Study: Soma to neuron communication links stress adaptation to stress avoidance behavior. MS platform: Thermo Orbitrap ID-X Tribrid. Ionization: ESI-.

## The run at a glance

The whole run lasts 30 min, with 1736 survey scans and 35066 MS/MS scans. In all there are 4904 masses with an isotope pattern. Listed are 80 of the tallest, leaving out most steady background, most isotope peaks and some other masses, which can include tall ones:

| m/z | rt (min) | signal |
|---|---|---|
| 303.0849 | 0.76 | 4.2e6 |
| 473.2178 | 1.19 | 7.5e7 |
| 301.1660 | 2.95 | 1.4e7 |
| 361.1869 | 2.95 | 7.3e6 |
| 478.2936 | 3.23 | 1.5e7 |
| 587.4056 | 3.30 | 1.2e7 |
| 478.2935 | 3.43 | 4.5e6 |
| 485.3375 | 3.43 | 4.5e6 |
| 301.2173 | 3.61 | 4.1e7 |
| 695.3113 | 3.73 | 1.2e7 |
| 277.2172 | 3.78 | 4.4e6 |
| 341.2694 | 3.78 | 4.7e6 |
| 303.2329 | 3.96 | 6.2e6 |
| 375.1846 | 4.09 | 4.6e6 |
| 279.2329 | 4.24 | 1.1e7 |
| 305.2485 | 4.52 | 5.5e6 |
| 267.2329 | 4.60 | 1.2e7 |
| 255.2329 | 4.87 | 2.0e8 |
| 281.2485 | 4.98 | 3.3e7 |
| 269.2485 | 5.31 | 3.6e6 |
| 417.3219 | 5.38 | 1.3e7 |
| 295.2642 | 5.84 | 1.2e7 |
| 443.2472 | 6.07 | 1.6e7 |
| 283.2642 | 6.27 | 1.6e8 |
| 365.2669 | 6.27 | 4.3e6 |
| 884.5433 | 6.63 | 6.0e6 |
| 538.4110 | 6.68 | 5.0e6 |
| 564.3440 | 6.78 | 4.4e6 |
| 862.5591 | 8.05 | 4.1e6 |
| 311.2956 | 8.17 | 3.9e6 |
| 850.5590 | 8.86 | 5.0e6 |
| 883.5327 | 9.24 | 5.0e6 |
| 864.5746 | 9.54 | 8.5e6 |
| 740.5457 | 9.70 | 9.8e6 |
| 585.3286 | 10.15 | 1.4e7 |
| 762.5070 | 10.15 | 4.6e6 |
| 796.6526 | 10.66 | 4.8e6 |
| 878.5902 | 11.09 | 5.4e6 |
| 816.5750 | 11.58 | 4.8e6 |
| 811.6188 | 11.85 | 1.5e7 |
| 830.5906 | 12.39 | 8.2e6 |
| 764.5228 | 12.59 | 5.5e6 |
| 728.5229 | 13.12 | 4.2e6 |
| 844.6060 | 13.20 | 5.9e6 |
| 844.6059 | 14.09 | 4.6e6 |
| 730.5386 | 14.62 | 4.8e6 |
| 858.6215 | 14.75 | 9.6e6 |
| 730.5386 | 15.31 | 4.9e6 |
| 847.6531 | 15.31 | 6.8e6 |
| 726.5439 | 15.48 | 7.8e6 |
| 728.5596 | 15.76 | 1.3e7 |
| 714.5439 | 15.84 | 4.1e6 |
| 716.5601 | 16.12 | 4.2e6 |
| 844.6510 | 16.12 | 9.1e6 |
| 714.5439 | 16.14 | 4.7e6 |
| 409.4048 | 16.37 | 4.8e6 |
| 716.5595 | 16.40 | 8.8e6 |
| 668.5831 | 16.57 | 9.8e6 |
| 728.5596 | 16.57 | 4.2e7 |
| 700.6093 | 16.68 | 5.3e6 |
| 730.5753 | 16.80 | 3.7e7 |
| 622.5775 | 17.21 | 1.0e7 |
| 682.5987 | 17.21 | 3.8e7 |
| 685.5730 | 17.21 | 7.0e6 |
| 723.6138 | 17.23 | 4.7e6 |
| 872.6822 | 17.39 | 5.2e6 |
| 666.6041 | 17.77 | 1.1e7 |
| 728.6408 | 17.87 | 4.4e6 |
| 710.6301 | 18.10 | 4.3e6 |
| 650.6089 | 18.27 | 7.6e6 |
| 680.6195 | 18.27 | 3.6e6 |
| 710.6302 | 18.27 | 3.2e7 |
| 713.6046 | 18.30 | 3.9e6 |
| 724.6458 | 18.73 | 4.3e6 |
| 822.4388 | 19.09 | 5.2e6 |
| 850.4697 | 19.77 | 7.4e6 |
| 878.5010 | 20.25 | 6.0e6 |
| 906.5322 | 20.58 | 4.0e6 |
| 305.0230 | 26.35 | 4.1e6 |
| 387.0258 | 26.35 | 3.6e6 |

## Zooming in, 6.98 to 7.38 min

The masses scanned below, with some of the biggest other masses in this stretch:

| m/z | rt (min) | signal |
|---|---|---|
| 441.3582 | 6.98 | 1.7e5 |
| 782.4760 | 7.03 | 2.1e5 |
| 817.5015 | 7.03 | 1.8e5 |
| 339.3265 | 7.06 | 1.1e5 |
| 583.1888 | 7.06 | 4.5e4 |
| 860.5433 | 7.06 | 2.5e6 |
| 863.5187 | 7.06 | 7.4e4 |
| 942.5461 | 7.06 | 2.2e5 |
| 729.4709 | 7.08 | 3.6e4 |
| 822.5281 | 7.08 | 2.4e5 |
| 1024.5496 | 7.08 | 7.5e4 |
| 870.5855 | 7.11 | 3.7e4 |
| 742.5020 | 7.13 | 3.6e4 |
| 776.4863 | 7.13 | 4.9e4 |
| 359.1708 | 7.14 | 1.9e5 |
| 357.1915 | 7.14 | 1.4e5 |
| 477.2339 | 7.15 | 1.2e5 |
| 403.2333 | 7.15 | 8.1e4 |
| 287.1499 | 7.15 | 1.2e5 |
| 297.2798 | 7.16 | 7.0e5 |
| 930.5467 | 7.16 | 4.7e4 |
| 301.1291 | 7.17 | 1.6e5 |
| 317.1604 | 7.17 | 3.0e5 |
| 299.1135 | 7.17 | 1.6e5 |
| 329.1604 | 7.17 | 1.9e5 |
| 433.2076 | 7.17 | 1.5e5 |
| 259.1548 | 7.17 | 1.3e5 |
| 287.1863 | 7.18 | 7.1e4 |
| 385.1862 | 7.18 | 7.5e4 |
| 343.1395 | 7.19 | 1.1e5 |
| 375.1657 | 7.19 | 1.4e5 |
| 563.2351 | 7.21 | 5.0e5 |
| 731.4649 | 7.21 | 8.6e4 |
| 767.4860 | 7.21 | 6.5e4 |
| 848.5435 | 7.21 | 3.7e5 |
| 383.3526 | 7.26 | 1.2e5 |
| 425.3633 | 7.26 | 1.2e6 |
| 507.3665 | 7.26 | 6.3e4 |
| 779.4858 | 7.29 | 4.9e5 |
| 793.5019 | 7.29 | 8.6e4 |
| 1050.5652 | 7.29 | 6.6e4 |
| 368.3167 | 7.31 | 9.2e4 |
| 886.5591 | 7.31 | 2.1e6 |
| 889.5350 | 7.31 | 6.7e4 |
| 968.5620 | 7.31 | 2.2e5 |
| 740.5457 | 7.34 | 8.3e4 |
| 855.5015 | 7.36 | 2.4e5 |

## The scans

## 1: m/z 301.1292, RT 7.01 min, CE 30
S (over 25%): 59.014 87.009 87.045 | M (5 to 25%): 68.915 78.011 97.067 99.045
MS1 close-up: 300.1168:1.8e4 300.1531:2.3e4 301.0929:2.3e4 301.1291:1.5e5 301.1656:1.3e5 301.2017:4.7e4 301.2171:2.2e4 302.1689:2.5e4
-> Composition C14H21O7-; not identified further.
Assigned peaks: 99.045: C5H7O2-; 97.067: C6H9O-; 87.045: C4H7O2-; 87.009: C3H3O3-; 59.014: C2H3O2-

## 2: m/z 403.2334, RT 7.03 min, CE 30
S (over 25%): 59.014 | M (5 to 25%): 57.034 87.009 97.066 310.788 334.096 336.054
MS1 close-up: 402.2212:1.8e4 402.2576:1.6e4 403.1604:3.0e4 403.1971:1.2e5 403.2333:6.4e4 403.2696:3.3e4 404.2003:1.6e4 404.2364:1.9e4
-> Composition C20H35O8-; not identified further.
Assigned peaks: 97.066: C6H9O-; 87.009: C3H3O3-; 59.014: C2H3O2-; 57.034: C3H5O-

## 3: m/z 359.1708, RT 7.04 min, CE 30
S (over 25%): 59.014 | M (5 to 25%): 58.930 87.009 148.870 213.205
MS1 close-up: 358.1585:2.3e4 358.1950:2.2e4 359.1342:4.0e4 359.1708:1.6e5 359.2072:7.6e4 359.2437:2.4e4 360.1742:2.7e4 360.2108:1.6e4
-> Composition C17H27O8-; not identified further.
Assigned peaks: 87.009: C3H3O3-; 59.014: C2H3O2-

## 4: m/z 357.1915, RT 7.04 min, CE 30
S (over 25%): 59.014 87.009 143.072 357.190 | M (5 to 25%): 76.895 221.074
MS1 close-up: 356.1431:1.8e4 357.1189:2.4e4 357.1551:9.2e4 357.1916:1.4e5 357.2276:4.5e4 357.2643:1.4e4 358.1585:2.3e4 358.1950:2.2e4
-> Composition C18H29O7-; not identified further.
Assigned peaks: 357.190: precursor; 143.072: C7H11O3-; 87.009: C3H3O3-; 59.014: C2H3O2-

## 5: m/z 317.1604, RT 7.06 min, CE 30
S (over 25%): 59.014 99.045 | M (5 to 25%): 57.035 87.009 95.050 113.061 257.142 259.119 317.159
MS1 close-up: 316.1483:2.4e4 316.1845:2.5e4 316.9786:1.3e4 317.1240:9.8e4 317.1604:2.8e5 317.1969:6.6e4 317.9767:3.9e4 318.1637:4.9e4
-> Composition C15H25O7-; not identified further.
Assigned peaks: 317.159: precursor; 259.119: C12H19O6-; 113.061: C6H9O2-; 99.045: C5H7O2-; 95.050: C6H7O-; 87.009: C3H3O3-; 59.014: C2H3O2-; 57.035: C3H5O-

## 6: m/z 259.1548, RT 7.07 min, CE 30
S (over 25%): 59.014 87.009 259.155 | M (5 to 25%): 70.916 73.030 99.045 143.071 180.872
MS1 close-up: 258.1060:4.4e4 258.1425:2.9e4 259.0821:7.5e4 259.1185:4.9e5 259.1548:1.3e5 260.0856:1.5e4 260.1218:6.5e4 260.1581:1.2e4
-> Composition C13H23O5-; not identified further.
Assigned peaks: 259.155: precursor; 143.071: C7H11O3-; 99.045: C5H7O2-; 87.009: C3H3O3-; 73.030: C3H5O2-; 59.014: C2H3O2-

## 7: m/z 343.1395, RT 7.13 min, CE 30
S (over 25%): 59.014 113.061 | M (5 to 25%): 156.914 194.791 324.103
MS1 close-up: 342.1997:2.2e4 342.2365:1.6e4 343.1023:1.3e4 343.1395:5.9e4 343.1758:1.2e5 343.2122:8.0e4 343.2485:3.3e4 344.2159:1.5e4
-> Composition C16H23O8-; not identified further.
Assigned peaks: 113.061: C6H9O2-; 59.014: C2H3O2-

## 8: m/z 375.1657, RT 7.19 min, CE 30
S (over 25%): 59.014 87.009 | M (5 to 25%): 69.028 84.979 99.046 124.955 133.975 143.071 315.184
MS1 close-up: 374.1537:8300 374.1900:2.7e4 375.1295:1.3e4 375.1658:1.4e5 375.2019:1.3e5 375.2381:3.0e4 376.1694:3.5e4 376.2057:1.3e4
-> Tentative composition C17H27O9-. The spectrum may be mixed.
Assigned peaks: 143.071: C7H11O3-; 99.046: C5H7O2-; 87.009: C3H3O3-; 59.014: C2H3O2-

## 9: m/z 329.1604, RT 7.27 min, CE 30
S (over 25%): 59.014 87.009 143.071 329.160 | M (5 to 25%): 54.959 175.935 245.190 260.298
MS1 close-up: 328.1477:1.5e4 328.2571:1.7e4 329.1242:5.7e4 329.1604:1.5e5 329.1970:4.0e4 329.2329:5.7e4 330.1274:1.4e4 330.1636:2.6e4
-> Tentative composition C16H25O7-. This scan alone may not settle the call. The spectrum may be mixed.
Assigned peaks: 329.160: precursor; 143.071: C7H11O3-; 87.009: C3H3O3-; 59.014: C2H3O2-

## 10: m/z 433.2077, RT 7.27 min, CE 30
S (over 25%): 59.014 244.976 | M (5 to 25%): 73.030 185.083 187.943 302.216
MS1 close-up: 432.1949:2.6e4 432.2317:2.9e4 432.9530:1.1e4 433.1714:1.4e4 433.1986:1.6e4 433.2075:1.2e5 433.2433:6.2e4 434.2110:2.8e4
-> Composition C20H33O10-; not identified further. This scan alone may not settle the call.
Assigned peaks: 185.083: C9H13O4-; 73.030: C3H5O2-; 59.014: C2H3O2-

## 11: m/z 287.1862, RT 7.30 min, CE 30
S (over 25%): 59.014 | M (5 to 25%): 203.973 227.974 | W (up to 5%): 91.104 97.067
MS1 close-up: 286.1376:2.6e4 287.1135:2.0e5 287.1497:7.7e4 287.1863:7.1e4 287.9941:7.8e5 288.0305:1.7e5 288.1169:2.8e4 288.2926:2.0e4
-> Tentative composition C15H27O5-. Another ion of the same compound would help confirm this. The spectrum may be mixed.
Assigned peaks: 59.014: C2H3O2-

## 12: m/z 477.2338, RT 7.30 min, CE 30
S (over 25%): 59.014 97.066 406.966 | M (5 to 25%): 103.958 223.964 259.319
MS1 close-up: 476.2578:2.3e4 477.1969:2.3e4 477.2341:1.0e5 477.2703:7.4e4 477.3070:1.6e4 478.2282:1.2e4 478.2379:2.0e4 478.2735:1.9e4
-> Tentative composition C22H37O11-. The spectrum may be mixed.
Assigned peaks: 97.066: C6H9O-; 59.014: C2H3O2-

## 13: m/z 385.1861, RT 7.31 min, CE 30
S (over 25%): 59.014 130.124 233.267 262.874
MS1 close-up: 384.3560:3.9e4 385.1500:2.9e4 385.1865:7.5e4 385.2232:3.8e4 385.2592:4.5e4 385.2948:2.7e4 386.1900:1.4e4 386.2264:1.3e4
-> Tentative composition C19H29O8-. Some main peaks are unassigned, so the spectrum may be mixed. The spectrum may be mixed.

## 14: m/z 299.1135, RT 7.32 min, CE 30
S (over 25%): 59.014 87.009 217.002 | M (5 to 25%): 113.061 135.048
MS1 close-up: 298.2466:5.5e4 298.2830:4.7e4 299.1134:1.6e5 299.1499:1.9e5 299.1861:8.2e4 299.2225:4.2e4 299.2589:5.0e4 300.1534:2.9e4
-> Composition C14H19O7-; not identified further. This scan alone may not settle the call. The spectrum may be mixed.

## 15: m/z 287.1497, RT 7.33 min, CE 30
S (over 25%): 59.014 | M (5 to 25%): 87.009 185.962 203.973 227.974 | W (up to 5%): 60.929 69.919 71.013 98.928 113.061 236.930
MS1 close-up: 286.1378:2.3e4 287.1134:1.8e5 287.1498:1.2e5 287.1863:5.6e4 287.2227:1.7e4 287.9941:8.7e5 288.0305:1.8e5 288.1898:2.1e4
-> Tentative composition C14H23O6-. The spectrum may be mixed.
Assigned peaks: 113.061: C6H9O2-; 87.009: C3H3O3-; 71.013: C3H3O2-; 59.014: C2H3O2-

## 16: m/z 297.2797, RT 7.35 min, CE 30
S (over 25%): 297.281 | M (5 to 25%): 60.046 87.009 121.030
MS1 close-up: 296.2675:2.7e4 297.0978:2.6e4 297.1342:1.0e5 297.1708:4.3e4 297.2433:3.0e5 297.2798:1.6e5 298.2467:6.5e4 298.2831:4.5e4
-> Tentative composition C19H37O2-. Possibly formed in the source. The spectrum may be mixed.

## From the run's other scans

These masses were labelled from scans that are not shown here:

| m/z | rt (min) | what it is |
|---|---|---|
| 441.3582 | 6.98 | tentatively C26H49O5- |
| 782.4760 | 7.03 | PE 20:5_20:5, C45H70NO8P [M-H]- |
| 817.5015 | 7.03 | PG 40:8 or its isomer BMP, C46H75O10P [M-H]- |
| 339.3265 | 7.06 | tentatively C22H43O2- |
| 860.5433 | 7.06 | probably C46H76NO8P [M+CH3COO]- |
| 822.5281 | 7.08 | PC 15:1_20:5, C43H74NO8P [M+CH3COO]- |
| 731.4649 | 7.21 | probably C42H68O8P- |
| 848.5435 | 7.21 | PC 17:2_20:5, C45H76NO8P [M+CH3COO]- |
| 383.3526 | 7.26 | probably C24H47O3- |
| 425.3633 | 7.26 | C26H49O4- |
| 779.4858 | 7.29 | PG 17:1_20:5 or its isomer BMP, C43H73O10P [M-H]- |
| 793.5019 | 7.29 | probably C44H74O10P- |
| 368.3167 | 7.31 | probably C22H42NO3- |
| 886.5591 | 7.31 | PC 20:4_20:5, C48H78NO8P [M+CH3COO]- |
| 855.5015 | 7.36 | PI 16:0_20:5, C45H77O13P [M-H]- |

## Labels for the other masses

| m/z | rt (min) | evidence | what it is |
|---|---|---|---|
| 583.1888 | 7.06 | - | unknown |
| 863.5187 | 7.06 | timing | probably [M+NO3]- of the molecule that gives 860.5433 (C46H76NO8P) |
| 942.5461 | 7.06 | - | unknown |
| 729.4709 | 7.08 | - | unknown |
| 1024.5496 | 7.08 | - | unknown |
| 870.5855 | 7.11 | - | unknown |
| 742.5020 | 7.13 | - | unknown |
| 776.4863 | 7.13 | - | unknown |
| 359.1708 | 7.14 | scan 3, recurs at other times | C17H27O8- (perhaps background, or a peak's tail) |
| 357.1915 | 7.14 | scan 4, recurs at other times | C18H29O7- (perhaps background, or a peak's tail) |
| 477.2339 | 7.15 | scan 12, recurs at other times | tentatively C22H37O11- (the spectrum may be mixed) (perhaps background, or a peak's tail) |
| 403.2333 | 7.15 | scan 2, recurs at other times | C20H35O8- (perhaps background, or a peak's tail) |
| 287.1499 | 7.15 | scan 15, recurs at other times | tentatively C14H23O6- (the spectrum may be mixed) (perhaps background, or a peak's tail) |
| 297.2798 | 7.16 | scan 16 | tentatively C19H37O2- (the spectrum may be mixed) |
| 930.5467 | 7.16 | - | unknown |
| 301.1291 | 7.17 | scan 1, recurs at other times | C14H21O7- (perhaps background, or a peak's tail) |
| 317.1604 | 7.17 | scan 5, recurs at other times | C15H25O7- (perhaps background, or a peak's tail) |
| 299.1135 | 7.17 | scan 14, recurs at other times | probably C14H19O7- (the spectrum may be mixed) (perhaps background, or a peak's tail) |
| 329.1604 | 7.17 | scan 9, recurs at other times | tentatively C16H25O7- (the spectrum may be mixed) (perhaps background, or a peak's tail) |
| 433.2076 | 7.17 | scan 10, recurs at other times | probably C20H33O10- (perhaps background, or a peak's tail) |
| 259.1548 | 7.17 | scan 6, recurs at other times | C13H23O5- (perhaps background, or a peak's tail) |
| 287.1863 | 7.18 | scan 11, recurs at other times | tentatively C15H27O5- (the spectrum may be mixed) (perhaps background, or a peak's tail) |
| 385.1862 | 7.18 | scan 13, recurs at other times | tentatively C19H29O8- (the spectrum may be mixed) (perhaps background, or a peak's tail) |
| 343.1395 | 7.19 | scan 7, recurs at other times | C16H23O8- (perhaps background, or a peak's tail) |
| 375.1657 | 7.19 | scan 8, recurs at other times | tentatively C17H27O9- (the spectrum may be mixed) (perhaps background, or a peak's tail) |
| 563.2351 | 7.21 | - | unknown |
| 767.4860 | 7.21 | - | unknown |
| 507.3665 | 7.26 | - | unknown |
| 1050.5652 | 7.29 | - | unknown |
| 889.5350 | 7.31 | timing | probably [M+NO3]- of the molecule that gives 886.5591 (PC 20:4_20:5) |
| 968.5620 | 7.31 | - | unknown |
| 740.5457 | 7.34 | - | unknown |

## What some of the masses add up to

- At 7.06 min, 2 masses probably come from one molecule, C46H76NO8P: 860.5433 [M+CH3COO]- and 863.5187 [M+NO3]-.
- At 7.31 min, 2 masses probably come from one molecule, PC 20:4_20:5 (C48H78NO8P): 886.5591 [M+CH3COO]- and 889.5350 [M+NO3]-.